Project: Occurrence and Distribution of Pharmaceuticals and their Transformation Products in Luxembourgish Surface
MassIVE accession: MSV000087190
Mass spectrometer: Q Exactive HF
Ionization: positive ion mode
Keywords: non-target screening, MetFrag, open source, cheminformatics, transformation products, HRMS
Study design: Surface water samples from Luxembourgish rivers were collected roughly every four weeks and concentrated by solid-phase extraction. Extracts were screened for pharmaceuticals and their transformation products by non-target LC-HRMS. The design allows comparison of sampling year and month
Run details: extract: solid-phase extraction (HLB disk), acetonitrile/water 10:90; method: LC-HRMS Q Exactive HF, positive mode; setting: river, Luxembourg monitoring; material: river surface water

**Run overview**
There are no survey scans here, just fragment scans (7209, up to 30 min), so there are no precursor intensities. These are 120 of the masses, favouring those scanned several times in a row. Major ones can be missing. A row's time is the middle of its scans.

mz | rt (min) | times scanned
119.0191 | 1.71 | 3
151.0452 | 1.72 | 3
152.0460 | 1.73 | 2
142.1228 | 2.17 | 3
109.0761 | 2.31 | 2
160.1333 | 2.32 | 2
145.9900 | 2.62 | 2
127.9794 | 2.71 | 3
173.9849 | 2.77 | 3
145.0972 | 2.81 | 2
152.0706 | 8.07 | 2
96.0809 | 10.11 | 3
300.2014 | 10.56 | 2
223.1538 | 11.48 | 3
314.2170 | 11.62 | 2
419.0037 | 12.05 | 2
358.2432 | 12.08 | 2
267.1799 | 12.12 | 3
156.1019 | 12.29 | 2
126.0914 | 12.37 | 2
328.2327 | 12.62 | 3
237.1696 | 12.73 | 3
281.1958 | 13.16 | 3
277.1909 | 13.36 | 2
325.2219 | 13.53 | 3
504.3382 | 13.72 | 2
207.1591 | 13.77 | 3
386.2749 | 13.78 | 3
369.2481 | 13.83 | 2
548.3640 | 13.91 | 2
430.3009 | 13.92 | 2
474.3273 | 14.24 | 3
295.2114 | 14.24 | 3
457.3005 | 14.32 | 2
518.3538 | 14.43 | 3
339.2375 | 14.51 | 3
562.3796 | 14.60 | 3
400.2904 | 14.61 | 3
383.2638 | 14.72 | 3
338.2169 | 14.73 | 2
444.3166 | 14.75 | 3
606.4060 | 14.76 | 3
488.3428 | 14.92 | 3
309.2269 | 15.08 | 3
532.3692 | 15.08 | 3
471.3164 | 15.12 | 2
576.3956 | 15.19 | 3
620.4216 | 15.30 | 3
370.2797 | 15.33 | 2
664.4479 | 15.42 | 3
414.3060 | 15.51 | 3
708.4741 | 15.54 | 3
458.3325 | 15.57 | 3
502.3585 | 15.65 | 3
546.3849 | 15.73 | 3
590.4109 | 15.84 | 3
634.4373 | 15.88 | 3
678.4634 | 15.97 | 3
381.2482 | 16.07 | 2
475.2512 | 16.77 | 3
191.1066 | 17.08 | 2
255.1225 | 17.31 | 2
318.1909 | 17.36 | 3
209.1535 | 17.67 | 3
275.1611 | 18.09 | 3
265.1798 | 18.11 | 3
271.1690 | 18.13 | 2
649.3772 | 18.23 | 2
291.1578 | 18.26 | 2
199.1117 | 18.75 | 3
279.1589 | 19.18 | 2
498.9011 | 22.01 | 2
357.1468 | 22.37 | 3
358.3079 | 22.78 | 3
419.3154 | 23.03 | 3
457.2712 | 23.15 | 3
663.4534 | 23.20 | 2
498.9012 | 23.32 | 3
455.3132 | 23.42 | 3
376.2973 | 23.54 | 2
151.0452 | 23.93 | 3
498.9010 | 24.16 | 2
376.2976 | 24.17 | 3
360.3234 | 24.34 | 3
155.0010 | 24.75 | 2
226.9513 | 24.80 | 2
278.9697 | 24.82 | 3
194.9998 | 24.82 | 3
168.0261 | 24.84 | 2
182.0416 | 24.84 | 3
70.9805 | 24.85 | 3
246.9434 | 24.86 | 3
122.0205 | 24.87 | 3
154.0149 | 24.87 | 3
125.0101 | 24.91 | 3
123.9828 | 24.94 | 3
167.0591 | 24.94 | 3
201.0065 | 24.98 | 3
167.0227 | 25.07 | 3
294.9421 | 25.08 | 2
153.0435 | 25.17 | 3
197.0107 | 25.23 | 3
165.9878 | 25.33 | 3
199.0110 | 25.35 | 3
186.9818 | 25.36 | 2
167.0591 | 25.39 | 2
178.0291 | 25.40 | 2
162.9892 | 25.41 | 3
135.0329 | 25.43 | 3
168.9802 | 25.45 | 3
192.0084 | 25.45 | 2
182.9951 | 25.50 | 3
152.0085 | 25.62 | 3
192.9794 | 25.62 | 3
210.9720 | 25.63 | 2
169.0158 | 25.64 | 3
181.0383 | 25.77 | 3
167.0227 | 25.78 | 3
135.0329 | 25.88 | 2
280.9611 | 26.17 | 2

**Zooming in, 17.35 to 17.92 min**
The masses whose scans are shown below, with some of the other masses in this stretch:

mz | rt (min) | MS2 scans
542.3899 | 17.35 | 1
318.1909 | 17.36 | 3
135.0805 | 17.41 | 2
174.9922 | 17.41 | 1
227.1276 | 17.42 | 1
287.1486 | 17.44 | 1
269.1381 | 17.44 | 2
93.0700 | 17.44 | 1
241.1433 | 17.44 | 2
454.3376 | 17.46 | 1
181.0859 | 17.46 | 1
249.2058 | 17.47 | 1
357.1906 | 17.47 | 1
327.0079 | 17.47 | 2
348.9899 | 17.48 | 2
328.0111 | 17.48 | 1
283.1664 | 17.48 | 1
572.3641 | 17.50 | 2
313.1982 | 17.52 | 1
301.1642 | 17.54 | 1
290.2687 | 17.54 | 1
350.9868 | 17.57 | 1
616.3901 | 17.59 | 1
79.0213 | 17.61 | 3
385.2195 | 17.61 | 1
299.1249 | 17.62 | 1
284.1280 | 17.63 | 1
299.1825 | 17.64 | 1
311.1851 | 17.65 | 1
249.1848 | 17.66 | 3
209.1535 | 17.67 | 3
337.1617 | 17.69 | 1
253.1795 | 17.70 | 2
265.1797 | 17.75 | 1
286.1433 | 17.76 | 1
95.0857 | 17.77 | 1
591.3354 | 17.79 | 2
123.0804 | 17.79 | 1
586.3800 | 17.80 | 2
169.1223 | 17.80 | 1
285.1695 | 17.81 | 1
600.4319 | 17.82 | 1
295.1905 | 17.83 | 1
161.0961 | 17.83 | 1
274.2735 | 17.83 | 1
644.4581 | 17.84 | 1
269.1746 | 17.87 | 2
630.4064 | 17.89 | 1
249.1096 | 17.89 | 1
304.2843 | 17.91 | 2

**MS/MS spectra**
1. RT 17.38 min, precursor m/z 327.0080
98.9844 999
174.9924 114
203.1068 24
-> Tentative composition C9H19Cl3O4P+. Estimated probability 0.88.

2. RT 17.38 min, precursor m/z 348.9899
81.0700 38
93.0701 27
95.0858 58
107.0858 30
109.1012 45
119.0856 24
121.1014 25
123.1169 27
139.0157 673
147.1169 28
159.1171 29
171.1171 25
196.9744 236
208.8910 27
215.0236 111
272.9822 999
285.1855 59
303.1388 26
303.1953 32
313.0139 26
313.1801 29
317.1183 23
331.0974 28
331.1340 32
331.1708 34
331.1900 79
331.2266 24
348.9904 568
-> [M+Na]+ of C9H18Cl3O4P; probably Tris(1-chloro-2-propyl)phosphate, CC(CCl)OP(=O)(OC(C)CCl)OC(C)CCl or a near isomer. Estimated probability 0.82.
Peaks:
  95.0858: C7H11+
  109.1012: C8H13+
  348.9904: C9H18Cl3NaO4P+ (precursor)
Structure candidates for C9H18Cl3O4P [M+Na]+, most likely first:
  Tris(1-chloro-2-propyl)phosphate, CC(CCl)OP(=O)(OC(C)CCl)OC(C)CCl, p=37%
  Tris(3-chloropropyl) phosphate, O=P(OCCCCl)(OCCCCl)OCCCCl, p=7%
  Tris(2-chloropropyl) phosphate, CC(Cl)COP(=O)(OCC(C)Cl)OCC(C)Cl, p=5%
  not listed, p=51%

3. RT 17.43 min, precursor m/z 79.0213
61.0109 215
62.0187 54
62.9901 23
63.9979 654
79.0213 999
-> Best structure, with high confidence: Dimethyl sulfoxide, C[S+](C)[O-] (C2H6OS, [M+H]+). Estimated probability 0.90.
Peaks:
  61.0109: C2H5S+ loss of H2O
  79.0213: C2H7OS+ (precursor)
Structure candidates for C2H6OS [M+H]+, most likely first:
  Dimethyl sulfoxide, C[S+](C)[O-], p=90%
  not listed, p=10%

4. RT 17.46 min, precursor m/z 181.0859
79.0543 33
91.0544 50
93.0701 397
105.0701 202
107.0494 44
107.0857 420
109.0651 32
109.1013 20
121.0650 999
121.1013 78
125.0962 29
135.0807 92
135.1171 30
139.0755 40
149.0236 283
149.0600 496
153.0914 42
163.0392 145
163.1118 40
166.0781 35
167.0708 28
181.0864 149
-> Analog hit: Vanylglycol | COc1cc(C(O)CO)ccc1O | [M+H-H2O]+ | delta +14.0157 | +CH2. (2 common, 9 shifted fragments) Ion formula C10H13O3+. The formula is firmer than the structure.
Peaks:
  79.0543: C6H7+
  91.0544: C7H7+ loss of C3H6O3
  93.0701: C7H9+ loss of C3H4O3
  105.0701: C8H9+ loss of C2H4O3
  107.0494: C7H7O+ loss of C3H6O2
  109.0651: C7H9O+ loss of C3H4O2
  121.0650: C8H9O+ loss of C2H4O2
  135.0807: C9H11O+ loss of CH2O2
  139.0755: C8H11O2+ loss of C2H2O
  149.0600: C9H9O2+ loss of CH4O
  167.0708: C9H11O3+ loss of CH2
  181.0864: C10H13O3+ (precursor)

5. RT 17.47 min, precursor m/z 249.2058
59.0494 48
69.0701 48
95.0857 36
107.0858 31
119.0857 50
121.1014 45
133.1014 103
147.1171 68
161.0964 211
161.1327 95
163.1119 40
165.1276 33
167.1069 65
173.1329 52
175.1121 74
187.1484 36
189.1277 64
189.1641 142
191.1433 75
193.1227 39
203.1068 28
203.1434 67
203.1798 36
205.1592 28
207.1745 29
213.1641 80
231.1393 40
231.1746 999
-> Tentative composition C13H29O4+. This spectrum alone may not be enough to confirm it. Much of the strong signal is not assigned to this ion.

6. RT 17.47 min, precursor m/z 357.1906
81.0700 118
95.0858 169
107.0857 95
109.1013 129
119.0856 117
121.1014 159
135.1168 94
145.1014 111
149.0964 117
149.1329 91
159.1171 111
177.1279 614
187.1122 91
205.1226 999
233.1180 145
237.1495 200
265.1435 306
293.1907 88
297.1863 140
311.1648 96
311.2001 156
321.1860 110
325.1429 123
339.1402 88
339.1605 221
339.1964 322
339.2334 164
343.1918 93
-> C18H29O7+; most likely C18H28O7 as [M+H]+. No structure assigned. A better scan would help confirm this. Estimated probability 0.78.
Peaks:
  81.0700: C6H9+
  95.0858: C7H11+
  107.0857: C8H11+
  109.1013: C8H13+
  119.0856: C9H11+
  121.1014: C9H13+
  135.1168: C10H15+
  145.1014: C11H13+
  149.0964: C10H13O+
  149.1329: C11H17+
  159.1171: C12H15+
  177.1279: C12H17O+
  187.1122: C13H15O+
  205.1226: C13H17O2+
  237.1495: C14H21O3+
  265.1435: C15H21O4+ loss of C3H8O3

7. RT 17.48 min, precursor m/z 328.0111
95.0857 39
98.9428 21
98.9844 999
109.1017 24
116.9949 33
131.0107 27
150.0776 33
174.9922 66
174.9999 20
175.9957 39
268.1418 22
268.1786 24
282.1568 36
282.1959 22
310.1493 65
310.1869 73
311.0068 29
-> Tentative composition C9H19Cl3O4P+. What was isolated is the M+1 isotope of that ion. Estimated probability 0.86.

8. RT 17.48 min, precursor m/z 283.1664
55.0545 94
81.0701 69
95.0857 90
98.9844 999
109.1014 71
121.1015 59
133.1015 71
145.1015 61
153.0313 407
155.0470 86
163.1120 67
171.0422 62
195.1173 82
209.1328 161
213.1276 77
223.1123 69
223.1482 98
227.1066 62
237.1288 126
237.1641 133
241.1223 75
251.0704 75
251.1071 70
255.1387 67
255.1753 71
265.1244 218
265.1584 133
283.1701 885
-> By mass alone: 163.1120 C11H15O+, 145.1015 C11H13+, 133.1015 C10H13+, 121.1015 C9H13+, 109.1014 C8H13+, 95.0857 C7H11+, 81.0701 C6H9+, 55.0545 C4H7+. Candidate ion formulas, none certain: C12H28O5P+ 0.39. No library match.

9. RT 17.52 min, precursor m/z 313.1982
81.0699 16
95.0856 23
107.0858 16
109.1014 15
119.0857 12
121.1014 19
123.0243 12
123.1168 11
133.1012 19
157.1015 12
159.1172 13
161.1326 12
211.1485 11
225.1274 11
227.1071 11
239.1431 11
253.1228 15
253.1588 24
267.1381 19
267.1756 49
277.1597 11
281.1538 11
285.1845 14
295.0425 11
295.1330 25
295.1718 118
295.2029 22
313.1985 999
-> By mass alone: 161.1326 C12H17+, 159.1172 C12H15+, 157.1015 C12H13+, 133.1012 C10H13+, 123.1168 C9H15+, 121.1014 C9H13+, 119.0857 C9H11+, 109.1014 C8H13+, 107.0858 C8H11+, 95.0856 C7H11+, 81.0699 C6H9+. Formula: undetermined. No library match.

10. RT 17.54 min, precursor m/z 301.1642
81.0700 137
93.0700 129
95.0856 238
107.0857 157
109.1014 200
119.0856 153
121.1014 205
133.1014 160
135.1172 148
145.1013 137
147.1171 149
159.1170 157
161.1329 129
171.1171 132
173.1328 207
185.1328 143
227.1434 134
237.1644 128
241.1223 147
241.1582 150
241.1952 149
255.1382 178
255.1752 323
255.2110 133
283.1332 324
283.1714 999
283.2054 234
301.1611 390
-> Tentative composition C15H25O6+. This ion alone may not settle the call.

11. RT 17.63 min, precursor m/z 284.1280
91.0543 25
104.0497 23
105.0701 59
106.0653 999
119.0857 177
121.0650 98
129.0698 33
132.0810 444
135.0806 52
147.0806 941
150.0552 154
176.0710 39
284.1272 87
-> C17H18NO3+; most likely C17H17NO3 as [M+H]+. No structure assigned. Estimated probability 0.97. Class: Benzene and substituted derivatives.
Peaks:
  105.0701: C8H9+
  106.0653: C7H8N+
  119.0857: C9H11+
  121.0650: C8H9O+
  132.0810: C9H10N+
  135.0806: C9H11O+
  147.0806: C10H11O+
  150.0552: C8H8NO2+
  284.1272: C17H18NO3+ (precursor)

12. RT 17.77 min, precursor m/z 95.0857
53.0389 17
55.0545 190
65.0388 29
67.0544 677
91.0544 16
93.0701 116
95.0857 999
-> The ion is C7H11+. Estimated probability 1.00.
Peaks:
  55.0545: C4H7+ loss of C3H4
  65.0388: C5H5+ loss of C2H6
  67.0544: C5H7+ loss of C2H4
  95.0857: C7H11+ (precursor)

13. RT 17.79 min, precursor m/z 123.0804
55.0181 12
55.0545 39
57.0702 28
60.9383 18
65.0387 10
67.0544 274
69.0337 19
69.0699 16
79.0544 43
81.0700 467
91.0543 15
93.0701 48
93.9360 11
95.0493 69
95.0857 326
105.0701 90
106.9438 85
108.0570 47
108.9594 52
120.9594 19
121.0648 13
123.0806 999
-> The ion is C8H11O+. Estimated probability 1.00. Class: Phenols.
Peaks:
  55.0545: C4H7+ loss of C4H4O
  57.0702: C4H9+ loss of C4H2O
  67.0544: C5H7+ loss of C3H4O
  79.0544: C6H7+ loss of C2H4O
  81.0700: C6H9+ loss of C2H2O
  93.0701: C7H9+ loss of CH2O
  95.0493: C6H7O+ loss of C2H4
  95.0857: C7H11+ loss of CO
  105.0701: C8H9+ loss of H2O
  108.0570: C7H8O+•
  123.0806: C8H11O+ (precursor)

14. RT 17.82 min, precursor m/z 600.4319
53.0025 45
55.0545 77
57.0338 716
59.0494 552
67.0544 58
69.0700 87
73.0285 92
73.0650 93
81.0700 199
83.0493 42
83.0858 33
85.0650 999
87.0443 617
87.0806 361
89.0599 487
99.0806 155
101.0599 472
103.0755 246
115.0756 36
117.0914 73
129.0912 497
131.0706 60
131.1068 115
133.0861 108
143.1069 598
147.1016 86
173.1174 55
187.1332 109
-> C29H62NO11+; most likely C29H58O11 as [M+NH4]+. No structure assigned. Estimated probability 0.98.
Peaks:
  53.0025: C3HO+
  55.0545: C4H7+
  57.0338: C3H5O+
  59.0494: C3H7O+
  67.0544: C5H7+
  69.0700: C5H9+
  73.0285: C3H5O2+
  73.0650: C4H9O+
  81.0700: C6H9+
  83.0493: C5H7O+
  85.0650: C5H9O+
  87.0443: C4H7O2+
  87.0806: C5H11O+
  89.0599: C4H9O2+
  99.0806: C6H11O+
  101.0599: C5H9O2+
  103.0755: C5H11O2+
  117.0914: C6H13O2+
  129.0912: C7H13O2+
  131.0706: C6H11O3+
  131.1068: C7H15O2+
  133.0861: C6H13O3+
  143.1069: C8H15O2+
  147.1016: C7H15O3+
  173.1174: C9H17O3+
  187.1332: C10H19O3+

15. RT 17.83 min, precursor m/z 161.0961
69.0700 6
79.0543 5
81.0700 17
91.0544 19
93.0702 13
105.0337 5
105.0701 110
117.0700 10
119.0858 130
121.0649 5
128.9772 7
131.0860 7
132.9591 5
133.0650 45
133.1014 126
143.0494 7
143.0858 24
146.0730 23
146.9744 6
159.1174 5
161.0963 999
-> The ion is C11H13O+. Estimated probability 0.99.
Peaks:
  69.0700: C5H9+ loss of C6H4O
  79.0543: C6H7+ loss of C5H6O
  81.0700: C6H9+ loss of C5H4O
  91.0544: C7H7+ loss of C4H6O
  93.0702: C7H9+ loss of C4H4O
  105.0337: C7H5O+ loss of C4H8
  105.0701: C8H9+ loss of C3H4O
  117.0700: C9H9+ loss of C2H4O
  119.0858: C9H11+ loss of C2H2O
  121.0649: C8H9O+ loss of C3H4
  131.0860: C10H11+ loss of CH2O
  133.0650: C9H9O+ loss of C2H4
  133.1014: C10H13+ loss of CO
  143.0858: C11H11+ loss of H2O
  146.0730: C10H10O+•
  161.0963: C11H13O+ (precursor)

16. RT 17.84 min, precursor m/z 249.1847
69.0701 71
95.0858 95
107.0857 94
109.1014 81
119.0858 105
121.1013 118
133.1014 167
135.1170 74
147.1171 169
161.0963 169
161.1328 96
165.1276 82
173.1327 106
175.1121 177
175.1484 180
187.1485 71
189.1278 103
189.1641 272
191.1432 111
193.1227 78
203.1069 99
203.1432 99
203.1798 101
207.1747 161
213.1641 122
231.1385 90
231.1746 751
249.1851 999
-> The ion is C16H25O2+. Estimated probability 1.00.
Peaks:
  69.0701: C5H9+
  95.0858: C7H11+
  107.0857: C8H11+
  109.1014: C8H13+
  119.0858: C9H11+
  121.1013: C9H13+
  133.1014: C10H13+
  135.1170: C10H15+
  147.1171: C11H15+
  161.0963: C11H13O+ loss of C5H12O
  161.1328: C12H17+ loss of C4H8O2
  165.1276: C11H17O+ loss of C5H8O
  173.1327: C13H17+ loss of C3H8O2
  175.1121: C12H15O+ loss of C4H10O
  175.1484: C13H19+ loss of C3H6O2
  187.1485: C14H19+ loss of C2H6O2
  189.1278: C13H17O+ loss of C3H8O
  189.1641: C14H21+ loss of C2H4O2
  191.1432: C13H19O+ loss of C3H6O
  193.1227: C12H17O2+ loss of C4H8
  203.1432: C14H19O+ loss of C2H6O
  203.1798: C15H23+ loss of CH2O2
  207.1747: C14H23O+ loss of C2H2O
  213.1641: C16H21+ loss of 2 H2O
  231.1746: C16H23O+ loss of H2O
  249.1851: C16H25O2+ (precursor)

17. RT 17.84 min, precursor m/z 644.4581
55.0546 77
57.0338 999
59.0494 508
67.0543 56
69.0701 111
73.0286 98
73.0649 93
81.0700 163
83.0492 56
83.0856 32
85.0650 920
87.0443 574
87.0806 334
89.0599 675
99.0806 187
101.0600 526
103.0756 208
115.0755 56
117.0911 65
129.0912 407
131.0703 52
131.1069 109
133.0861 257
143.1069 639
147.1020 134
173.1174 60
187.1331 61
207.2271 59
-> C31H66NO12+; most likely C31H62O12 as [M+NH4]+. No structure assigned. Estimated probability 0.99.
Peaks:
  55.0546: C4H7+
  57.0338: C3H5O+
  59.0494: C3H7O+
  67.0543: C5H7+
  69.0701: C5H9+
  73.0286: C3H5O2+
  73.0649: C4H9O+
  81.0700: C6H9+
  83.0492: C5H7O+
  85.0650: C5H9O+
  87.0443: C4H7O2+
  87.0806: C5H11O+
  89.0599: C4H9O2+
  99.0806: C6H11O+
  101.0600: C5H9O2+
  103.0756: C5H11O2+
  115.0755: C6H11O2+
  117.0911: C6H13O2+
  129.0912: C7H13O2+
  131.0703: C6H11O3+
  131.1069: C7H15O2+
  133.0861: C6H13O3+
  143.1069: C8H15O2+
  147.1020: C7H15O3+
  173.1174: C9H17O3+
  187.1331: C10H19O3+

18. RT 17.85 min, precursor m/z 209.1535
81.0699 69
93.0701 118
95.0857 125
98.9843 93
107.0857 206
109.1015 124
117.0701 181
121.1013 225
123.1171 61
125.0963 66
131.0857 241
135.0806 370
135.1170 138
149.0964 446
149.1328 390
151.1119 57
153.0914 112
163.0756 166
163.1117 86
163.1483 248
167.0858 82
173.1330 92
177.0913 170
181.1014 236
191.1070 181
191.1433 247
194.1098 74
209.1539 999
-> The ion is C13H21O2+. Estimated probability 1.00.
Peaks:
  81.0699: C6H9+
  93.0701: C7H9+
  95.0857: C7H11+
  107.0857: C8H11+
  109.1015: C8H13+
  121.1013: C9H13+ loss of C4H8O2
  123.1171: C9H15+ loss of C4H6O2
  125.0963: C8H13O+ loss of C5H8O
  131.0857: C10H11+
  135.0806: C9H11O+ loss of C4H10O
  135.1170: C10H15+ loss of C3H6O2
  149.0964: C10H13O+ loss of C3H8O
  149.1328: C11H17+ loss of C2H4O2
  151.1119: C10H15O+ loss of C3H6O
  153.0914: C9H13O2+ loss of C4H8
  163.1117: C11H15O+ loss of C2H6O
  163.1483: C12H19+ loss of CH2O2
  173.1330: C13H17+ loss of 2 H2O
  191.1433: C13H19O+ loss of H2O
  209.1539: C13H21O2+ (precursor)

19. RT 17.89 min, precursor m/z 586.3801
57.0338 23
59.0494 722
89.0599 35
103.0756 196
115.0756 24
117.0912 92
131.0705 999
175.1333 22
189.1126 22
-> C27H56NO12+; most likely C27H52O12 as [M+NH4]+. No structure assigned. Estimated probability 0.96.
Peaks:
  59.0494: C3H7O+
  103.0756: C5H11O2+
  117.0912: C6H13O2+
  131.0705: C6H11O3+

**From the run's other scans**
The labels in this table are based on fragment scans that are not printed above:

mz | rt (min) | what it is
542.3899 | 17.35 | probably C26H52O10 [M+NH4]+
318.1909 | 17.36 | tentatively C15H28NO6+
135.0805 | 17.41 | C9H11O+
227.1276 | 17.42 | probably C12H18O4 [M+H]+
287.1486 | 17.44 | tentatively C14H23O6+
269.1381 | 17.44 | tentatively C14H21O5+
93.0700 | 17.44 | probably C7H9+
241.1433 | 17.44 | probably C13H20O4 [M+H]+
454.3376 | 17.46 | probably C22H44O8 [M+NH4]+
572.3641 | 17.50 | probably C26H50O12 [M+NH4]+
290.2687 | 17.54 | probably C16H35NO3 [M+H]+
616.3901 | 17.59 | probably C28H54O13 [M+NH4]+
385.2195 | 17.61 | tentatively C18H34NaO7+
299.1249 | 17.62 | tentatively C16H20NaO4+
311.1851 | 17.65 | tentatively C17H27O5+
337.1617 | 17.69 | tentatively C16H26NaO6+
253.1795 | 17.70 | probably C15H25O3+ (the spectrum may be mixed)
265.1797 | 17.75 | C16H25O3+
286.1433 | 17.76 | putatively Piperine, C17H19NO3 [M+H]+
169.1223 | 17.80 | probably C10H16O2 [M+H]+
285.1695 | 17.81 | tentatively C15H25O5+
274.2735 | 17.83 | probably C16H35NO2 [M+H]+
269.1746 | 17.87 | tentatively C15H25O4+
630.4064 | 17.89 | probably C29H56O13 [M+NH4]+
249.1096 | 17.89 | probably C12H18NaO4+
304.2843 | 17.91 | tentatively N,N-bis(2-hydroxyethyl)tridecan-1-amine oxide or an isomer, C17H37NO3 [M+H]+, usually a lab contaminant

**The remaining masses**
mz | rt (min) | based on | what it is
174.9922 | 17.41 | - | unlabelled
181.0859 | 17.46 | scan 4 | C10H13O3+
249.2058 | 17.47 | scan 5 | tentatively C13H29O4+ (the spectrum may be mixed)
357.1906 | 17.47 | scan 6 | probably C18H28O7 [M+H]+
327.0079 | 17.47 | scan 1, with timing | probably [M+H]+ of the molecule that gives 348.9899 (likely Tris(1-chloro-2-propyl)phosphate or an isomer), usually a lab contaminant
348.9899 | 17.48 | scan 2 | likely Tris(1-chloro-2-propyl)phosphate or an isomer, C9H18Cl3O4P [M+Na]+, usually a lab contaminant
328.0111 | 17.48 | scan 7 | perhaps an isotope peak of C9H19Cl3O4P+
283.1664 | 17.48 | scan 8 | unlabelled
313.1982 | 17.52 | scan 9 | unlabelled
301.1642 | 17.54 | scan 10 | tentatively C15H25O6+
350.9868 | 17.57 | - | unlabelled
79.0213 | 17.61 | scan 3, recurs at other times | Dimethyl sulfoxide, C2H6OS [M+H]+, usually a lab contaminant (perhaps background, or a peak's tail)
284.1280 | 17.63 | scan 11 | probably C17H17NO3 [M+H]+
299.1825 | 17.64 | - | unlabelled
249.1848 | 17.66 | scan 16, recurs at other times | C16H25O2+ (perhaps background, or a peak's tail)
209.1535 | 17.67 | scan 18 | C13H21O2+
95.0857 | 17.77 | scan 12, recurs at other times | C7H11+ (perhaps background, or a peak's tail)
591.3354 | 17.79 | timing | probably [M+Na]+ of the molecule that gives 586.3800 (C27H52O12)
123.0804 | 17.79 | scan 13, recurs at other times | C8H11O+ (perhaps background, or a peak's tail)
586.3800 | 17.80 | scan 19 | probably C27H52O12 [M+NH4]+
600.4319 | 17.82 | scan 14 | probably C29H58O11 [M+NH4]+, in a PEG-type series, so probably a contaminant
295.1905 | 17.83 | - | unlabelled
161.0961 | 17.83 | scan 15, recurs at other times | C11H13O+ (perhaps background, or a peak's tail)
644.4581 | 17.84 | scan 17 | probably C31H62O12 [M+NH4]+, in a PEG-type series, so probably a contaminant

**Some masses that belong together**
- At 17.48 min, 2 masses probably come from one molecule, likely Tris(1-chloro-2-propyl)phosphate or an isomer (C9H18Cl3O4P), usually a lab contaminant: 348.9899 [M+Na]+ and 327.0079 [M+H]+.
- At 17.80 min, 2 masses probably come from one molecule, C27H52O12: 586.3800 [M+NH4]+ and 591.3354 [M+Na]+.